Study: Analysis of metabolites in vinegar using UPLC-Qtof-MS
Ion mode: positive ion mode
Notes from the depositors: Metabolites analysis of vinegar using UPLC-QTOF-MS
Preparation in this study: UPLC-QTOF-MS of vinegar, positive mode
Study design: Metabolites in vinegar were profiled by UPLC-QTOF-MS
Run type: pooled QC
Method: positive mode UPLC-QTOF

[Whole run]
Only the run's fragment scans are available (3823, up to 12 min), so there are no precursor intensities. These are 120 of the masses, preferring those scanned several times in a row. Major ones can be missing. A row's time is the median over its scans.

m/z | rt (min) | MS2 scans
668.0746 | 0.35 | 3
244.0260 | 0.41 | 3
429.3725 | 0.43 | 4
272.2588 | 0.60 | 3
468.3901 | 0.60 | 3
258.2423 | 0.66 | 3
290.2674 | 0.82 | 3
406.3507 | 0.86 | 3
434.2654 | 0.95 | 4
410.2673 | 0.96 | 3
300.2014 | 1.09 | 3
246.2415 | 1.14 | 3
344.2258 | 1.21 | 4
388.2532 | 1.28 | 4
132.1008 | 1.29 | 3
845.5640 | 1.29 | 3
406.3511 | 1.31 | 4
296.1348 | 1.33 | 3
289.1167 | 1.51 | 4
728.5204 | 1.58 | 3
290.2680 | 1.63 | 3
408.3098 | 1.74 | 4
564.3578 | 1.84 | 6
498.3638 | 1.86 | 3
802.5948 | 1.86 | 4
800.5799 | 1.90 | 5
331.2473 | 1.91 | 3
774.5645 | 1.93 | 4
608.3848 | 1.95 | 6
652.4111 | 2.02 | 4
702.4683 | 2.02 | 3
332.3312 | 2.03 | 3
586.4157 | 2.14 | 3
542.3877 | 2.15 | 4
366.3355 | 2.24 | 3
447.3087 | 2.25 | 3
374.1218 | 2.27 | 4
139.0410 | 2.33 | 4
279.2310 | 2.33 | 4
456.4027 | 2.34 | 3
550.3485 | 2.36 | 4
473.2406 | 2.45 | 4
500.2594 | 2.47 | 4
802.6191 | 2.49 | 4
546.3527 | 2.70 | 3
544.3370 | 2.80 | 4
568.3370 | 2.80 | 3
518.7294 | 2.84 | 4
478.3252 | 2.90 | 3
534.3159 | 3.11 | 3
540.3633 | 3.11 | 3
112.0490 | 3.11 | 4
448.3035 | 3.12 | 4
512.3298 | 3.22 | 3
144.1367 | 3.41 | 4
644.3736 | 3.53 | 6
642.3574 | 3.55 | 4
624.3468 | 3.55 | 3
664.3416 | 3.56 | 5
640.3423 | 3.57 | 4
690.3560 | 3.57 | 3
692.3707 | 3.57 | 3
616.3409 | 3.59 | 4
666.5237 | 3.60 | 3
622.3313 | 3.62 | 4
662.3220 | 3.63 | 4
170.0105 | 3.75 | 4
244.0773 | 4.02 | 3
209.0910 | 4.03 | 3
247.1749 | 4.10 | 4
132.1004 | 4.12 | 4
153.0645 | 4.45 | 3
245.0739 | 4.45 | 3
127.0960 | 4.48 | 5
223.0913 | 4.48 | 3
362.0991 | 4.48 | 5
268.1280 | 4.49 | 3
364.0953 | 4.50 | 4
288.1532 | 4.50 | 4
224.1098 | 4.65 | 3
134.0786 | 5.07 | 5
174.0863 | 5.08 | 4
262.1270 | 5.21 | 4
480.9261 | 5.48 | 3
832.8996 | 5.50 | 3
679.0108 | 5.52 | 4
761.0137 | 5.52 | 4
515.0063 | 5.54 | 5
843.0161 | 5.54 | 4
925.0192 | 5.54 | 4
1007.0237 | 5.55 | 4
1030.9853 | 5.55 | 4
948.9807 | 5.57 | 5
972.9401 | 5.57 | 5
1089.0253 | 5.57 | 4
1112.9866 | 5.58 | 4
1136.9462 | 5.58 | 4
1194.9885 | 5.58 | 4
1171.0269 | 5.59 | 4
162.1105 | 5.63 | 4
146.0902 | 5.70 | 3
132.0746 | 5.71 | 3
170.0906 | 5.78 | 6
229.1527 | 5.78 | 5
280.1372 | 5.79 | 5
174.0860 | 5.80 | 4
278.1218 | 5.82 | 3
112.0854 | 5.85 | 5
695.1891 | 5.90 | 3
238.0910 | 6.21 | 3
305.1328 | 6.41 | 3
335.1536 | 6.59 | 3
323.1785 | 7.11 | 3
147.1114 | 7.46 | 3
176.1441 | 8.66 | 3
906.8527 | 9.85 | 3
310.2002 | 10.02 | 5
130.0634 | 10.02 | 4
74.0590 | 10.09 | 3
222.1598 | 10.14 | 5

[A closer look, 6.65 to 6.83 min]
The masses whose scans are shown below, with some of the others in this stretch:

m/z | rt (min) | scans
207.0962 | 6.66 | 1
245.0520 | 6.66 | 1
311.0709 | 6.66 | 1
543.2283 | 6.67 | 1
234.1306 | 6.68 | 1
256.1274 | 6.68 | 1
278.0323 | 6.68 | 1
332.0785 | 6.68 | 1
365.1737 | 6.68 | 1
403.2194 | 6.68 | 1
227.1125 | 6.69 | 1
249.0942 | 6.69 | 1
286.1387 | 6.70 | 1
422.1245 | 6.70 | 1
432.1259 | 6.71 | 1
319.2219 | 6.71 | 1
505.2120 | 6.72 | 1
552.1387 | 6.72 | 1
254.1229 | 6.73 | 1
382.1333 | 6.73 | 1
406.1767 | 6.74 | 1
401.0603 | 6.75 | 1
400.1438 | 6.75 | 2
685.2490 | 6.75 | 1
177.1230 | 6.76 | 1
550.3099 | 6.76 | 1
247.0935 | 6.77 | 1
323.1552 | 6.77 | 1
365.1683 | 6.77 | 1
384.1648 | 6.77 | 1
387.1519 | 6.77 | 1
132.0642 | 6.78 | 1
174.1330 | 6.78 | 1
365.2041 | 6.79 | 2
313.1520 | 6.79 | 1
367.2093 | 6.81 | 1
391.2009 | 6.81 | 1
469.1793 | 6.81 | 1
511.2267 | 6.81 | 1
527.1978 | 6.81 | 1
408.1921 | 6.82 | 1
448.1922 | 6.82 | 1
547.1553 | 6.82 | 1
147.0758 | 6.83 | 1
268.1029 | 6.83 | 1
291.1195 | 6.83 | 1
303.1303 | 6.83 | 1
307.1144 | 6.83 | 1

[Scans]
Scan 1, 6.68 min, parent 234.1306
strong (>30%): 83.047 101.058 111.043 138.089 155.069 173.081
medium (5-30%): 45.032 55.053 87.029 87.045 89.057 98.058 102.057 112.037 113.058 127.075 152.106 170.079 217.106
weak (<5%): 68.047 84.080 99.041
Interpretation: Tentative composition C10H20NO5+. (p = 0.70).
Fragment ions:
  217.106: C10H17O5+ loss of NH3
  173.081: C8H13O4+ loss of C2H7NO
  170.079: C8H12NO3+
  155.069: C8H11O3+
  152.106: C9H14NO+
  138.089: C8H12NO+
  127.075: C7H11O2+
  113.058: C6H9O2+
  111.043: C6H7O2+
  101.058: C5H9O2+
  98.058: C5H8NO+
  89.057: C4H9O2+
  84.080: C5H10N+
  83.047: C5H7O+
  55.053: C4H7+
  45.032: C2H5O+
Structure candidates for C10H16O5 [M+NH4]+, most likely first:
  Lactone G (AA-DEG), O=C1CCCCC(=O)OCCOCCO1 0.15
  none of these 0.85

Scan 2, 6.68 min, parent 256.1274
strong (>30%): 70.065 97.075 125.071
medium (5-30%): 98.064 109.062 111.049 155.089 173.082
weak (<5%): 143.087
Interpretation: Fragments with one fitting formula: 70.065 C4H8N+. Possible markers: 70.065 (proline immonium). Tentative formulas, best first: C11H18N3O4+ 0.31. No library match.

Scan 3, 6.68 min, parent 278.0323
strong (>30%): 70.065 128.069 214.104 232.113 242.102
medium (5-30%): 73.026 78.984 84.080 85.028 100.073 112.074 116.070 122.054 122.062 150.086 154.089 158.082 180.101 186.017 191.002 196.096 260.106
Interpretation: Fragments with one fitting formula: 116.070 C5H10NO2+, 84.080 C5H10N+, 70.065 C4H8N+. Possible markers: 70.065 (proline immonium). No formula scored well. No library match.

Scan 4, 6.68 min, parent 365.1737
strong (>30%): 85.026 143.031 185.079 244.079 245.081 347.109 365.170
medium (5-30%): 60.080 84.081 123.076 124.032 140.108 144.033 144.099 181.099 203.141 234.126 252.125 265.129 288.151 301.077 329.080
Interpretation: Fragments with one fitting formula: 140.108 C8H14NO+, 84.081 C5H10N+, 60.080 C3H10N+. No formula scored well. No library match.

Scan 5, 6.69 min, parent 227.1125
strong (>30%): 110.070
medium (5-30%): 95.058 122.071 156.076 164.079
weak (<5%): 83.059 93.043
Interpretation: [M+H]+ of Carnosine (C9H14N4O3); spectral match. NCCC(O)=NC(Cc1cnc[nH]1)C(=O)O. Belongs to Organic acids and derivatives / Peptidomimetics.
Fragment ions:
  164.079: C8H10N3O+ loss of CH5NO2
  156.076: C6H10N3O2+ loss of C3H5NO
  122.071: C6H8N3+
  110.070: C5H8N3+ histidine immonium
  95.058: C5H7N2+
  93.043: C5H5N2+
  83.059: C4H7N2+

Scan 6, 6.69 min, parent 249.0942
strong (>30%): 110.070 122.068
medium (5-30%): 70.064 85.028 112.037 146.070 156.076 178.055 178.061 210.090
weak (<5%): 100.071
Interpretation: Appears at about the same time as scan 5, and together they fit one molecule, C9H14N4O3, as [M+H]+ there and [M+Na]+ here. [M+Na]+ of C9H14N4O3; best candidate, uncertain: Carnosine, NCCC(=O)NC(Cc1cnc[nH]1)C(=O)O. (p = 0.51).
Fragment ions:
  178.061: C8H8N3O2+
  156.076: C6H10N3O2+ loss of C3H4NNaO
  122.068: C4H9N3Na+
  112.037: C3H7NNaO2+
  85.028: C4H5O2+
  70.064: C4H8N+
Structure candidates for C9H14N4O3 [M+Na]+, most likely first:
  Carnosine, NCCC(=O)NC(Cc1cnc[nH]1)C(=O)O 0.51
  Alanylhistidine, CC(N)C(=O)NC(Cc1cnc[nH]1)C(=O)O 0.06
  none of these 0.43

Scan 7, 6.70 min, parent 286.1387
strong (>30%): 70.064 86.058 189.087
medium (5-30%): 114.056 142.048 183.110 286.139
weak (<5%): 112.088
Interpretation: [M+H]+ of C12H19N3O5; probably O=C(O)CNC(=O)C1CC(O)CN1C(=O)C1CCCN1 or a near isomer. (p = 0.71). Class: Carboxylic acids and derivatives.
Fragment ions:
  286.139: C12H20N3O5+ precursor
  189.087: C7H13N2O4+ loss of C5H7NO
  183.110: C9H15N2O2+
  142.048: C6H8NO3+
  114.056: C5H8NO2+
  86.058: C4H8NO+
  70.064: C4H8N+

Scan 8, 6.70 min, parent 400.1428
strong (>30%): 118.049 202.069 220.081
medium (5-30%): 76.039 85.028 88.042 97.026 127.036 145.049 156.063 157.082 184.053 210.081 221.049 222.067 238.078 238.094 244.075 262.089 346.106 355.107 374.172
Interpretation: Precursor loses C6H10O5 to 238.094, C6H12O6 to 220.081, C12H20O10 to 76.039. Fragments with one fitting formula: 118.049 C4H8NO3+, 76.039 C2H6NO2+. No formula scored well. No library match.

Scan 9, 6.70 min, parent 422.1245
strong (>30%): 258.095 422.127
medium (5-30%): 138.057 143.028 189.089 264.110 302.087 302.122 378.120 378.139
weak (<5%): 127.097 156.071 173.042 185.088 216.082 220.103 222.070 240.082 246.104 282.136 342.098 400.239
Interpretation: Likely formula C14H25NO12 ([M+Na]+, ion C14H25NNaO12+). Another ion of the same compound would help confirm this. (p = 0.92).
Fragment ions:
  422.127: C14H25NNaO12+ precursor
  378.139: C13H25NNaO10+ loss of CO2
  302.087: C12H16NO8+
  240.082: C9H15NNaO5+
  222.070: C9H13NNaO4+
  216.082: C7H15NNaO5+

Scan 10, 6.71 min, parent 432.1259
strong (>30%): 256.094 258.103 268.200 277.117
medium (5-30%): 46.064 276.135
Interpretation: Precursor loses C6H8O6 to 256.094. Fragments with one fitting formula: 46.064 C2H8N+. No formula scored well. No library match.

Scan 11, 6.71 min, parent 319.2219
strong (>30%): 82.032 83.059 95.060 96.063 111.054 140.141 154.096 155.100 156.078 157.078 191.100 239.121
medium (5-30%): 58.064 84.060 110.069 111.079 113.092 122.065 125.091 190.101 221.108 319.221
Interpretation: Fragments with one fitting formula: 140.141 C9H18N+, 58.064 C3H8N+. No formula scored well. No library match.

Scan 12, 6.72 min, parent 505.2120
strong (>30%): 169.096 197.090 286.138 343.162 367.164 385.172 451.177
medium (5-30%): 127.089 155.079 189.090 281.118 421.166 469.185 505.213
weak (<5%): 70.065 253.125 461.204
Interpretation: Precursor loses 3 H2O to 451.177, C6H10O5 to 343.162. No formula scored well. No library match.

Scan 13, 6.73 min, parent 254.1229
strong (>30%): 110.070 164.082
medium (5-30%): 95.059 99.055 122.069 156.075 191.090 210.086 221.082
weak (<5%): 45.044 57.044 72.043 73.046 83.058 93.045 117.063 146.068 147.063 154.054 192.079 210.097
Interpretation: Tentative composition C10H16N5O3+. (p = 0.70).
Fragment ions:
  210.086: C9H12N3O3+ loss of CH4N2
  191.090: C9H11N4O+ loss of CH5NO2
  164.082: C8H10N3O+ loss of C2H6N2O2
  156.075: C6H10N3O2+ loss of C4H6N2O
  122.069: C6H8N3+
  110.070: C5H8N3+
  99.055: C4H7N2O+
  95.059: C5H7N2+
  83.058: C4H7N2+

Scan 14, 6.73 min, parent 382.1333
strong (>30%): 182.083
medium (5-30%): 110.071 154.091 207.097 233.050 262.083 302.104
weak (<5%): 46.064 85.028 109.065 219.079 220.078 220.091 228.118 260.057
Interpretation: Tentative composition C14H24NO11+. Another ion of the same compound would help confirm this. Some main peaks are unassigned, so the spectrum may be mixed.

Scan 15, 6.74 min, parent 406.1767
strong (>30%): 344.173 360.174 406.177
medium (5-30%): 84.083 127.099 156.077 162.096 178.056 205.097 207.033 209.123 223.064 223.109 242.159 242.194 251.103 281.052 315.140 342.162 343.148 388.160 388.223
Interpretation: Precursor loses CH2O2 to 360.174, CH2O2 + H2O to 342.162. No formula scored well. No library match.

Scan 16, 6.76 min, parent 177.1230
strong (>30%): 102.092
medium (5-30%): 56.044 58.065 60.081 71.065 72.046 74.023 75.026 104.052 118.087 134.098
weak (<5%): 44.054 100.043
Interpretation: Ion formula C7H17N2O3+; adduct and structure open. (p = 0.97).
Fragment ions:
  118.087: C5H12NO2+ loss of C2H5NO
  102.092: C5H12NO+ loss of C2H5NO2
  74.023: C2H4NO2+
  60.081: C3H10N+
  58.065: C3H8N+
Structure candidates for C7H17N2O3 [M]+, most likely first:
  [(2S)-4-aminooxy-2-hydroxy-4-oxobutyl]-trimethylazanium, C[N+](C)(C)CC(O)CC(=O)ON 0.10
  C[N+](C)(C)CC(O)CC(=O)NO (in silico) 0.05
  none of these 0.85

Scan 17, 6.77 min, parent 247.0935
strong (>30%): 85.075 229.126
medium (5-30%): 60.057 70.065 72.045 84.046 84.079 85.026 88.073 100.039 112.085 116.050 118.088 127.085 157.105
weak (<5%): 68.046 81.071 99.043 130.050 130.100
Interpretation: Fragments with one fitting formula: 100.039 C4H6NO2+, 85.075 C4H9N2+, 84.079 C5H10N+, 72.045 C3H6NO+, 70.065 C4H8N+. No formula scored well. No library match.

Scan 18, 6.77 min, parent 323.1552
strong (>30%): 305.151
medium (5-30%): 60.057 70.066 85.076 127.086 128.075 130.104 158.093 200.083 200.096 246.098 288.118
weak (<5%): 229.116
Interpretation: Fragments with one fitting formula: 85.076 C4H9N2+, 70.066 C4H8N+. No formula scored well. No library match.

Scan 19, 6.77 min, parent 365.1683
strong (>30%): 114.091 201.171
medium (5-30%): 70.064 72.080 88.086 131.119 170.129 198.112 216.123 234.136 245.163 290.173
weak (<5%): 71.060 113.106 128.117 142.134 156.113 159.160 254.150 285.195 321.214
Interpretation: Fragments with one fitting formula: 131.119 C6H15N2O+, 88.086 C3H10N3+, 72.080 C4H10N+, 70.064 C4H8N+. Possible markers: 70.064 (proline immonium). Tentative formulas, best first: C18H25N2O6+ 0.19. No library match.

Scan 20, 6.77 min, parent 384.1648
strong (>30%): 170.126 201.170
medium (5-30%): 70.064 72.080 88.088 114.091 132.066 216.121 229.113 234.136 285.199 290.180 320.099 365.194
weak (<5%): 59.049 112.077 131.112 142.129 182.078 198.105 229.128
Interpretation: Fragments with one fitting formula: 88.088 C3H10N3+, 72.080 C4H10N+, 70.064 C4H8N+. Possible markers: 70.064 (proline immonium). No formula scored well. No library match.

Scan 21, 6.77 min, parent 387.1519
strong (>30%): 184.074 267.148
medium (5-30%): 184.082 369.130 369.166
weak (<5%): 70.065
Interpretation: Precursor loses C8H13NO5 to 184.074. Tentative formulas, best first: C20H23N2O6+ 0.09. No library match.

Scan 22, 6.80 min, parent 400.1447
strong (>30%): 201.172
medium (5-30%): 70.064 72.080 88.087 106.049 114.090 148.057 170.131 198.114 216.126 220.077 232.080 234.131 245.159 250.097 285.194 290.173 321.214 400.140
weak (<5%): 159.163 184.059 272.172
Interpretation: Appears at about the same time as scan 9, and the two masses fit one molecule, C14H25NO12, as [M+Na]+ there and [M+H]+ here. That would make the ion C14H26NO12+.
Fragment ions:
  400.140: C14H26NO12+ precursor
  234.131: C10H20NO5+
  232.080: C9H14NO6+
  184.059: C8H10NO4+
  114.090: C6H12NO+
  106.049: C3H8NO3+
  72.080: C4H10N+
  70.064: C4H8N+

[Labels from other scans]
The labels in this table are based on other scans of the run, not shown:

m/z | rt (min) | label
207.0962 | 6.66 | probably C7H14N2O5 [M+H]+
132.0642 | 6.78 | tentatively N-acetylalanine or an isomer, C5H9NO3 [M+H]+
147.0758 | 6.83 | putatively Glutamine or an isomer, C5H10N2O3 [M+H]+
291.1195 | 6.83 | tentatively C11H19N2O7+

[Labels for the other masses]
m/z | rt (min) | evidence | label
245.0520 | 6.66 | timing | probably [M+K]+ of the molecule that gives 207.0962 (C7H14N2O5)
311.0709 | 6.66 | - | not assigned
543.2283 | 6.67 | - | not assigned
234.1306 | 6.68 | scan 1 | tentatively C10H20NO5+
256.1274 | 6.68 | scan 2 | not assigned
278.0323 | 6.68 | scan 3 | not assigned
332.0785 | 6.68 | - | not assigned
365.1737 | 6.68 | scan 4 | not assigned
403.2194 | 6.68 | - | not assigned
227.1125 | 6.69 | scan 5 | putatively Carnosine, C9H14N4O3 [M+H]+
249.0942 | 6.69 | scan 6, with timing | probably [M+Na]+ of the molecule that gives 227.1125 (putatively Carnosine)
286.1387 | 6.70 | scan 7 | likely O=C(O)CNC(=O)C1CC(O)CN1C(=O)C1CCCN1 or an isomer, C12H19N3O5 [M+H]+
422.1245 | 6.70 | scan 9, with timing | probably [M+Na]+ of the molecule that gives 400.1438 (C14H25NO12)
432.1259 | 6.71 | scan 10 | not assigned
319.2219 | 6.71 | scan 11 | not assigned
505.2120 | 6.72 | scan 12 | not assigned
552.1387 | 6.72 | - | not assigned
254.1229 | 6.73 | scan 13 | tentatively C10H16N5O3+
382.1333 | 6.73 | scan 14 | tentatively C14H24NO11+ (the spectrum may be mixed)
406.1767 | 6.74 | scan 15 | not assigned
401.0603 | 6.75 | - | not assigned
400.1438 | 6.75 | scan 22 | probably C14H25NO12 [M+H]+
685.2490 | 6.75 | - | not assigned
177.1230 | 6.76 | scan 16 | C7H17N2O3+
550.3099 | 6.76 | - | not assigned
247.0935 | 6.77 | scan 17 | not assigned
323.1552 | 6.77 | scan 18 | not assigned
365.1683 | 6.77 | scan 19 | not assigned
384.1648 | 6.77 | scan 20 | not assigned
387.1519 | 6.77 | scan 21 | not assigned
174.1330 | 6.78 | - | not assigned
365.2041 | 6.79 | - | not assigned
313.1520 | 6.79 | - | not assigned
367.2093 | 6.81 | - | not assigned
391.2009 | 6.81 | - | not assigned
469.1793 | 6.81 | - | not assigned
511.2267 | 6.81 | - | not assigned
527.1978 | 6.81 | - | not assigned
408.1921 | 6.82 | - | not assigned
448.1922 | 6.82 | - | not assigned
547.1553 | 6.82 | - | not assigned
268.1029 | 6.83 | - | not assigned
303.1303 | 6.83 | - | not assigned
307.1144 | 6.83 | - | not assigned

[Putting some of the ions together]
- At 6.66 min, 2 masses probably come from one molecule, C7H14N2O5: 207.0962 [M+H]+ and 245.0520 [M+K]+.
- At 6.69 min, 2 masses probably come from one molecule, putatively Carnosine (C9H14N4O3): 227.1125 [M+H]+ and 249.0942 [M+Na]+.
- At 6.75 min, 2 masses probably come from one molecule, C14H25NO12: 400.1438 [M+H]+ and 422.1245 [M+Na]+.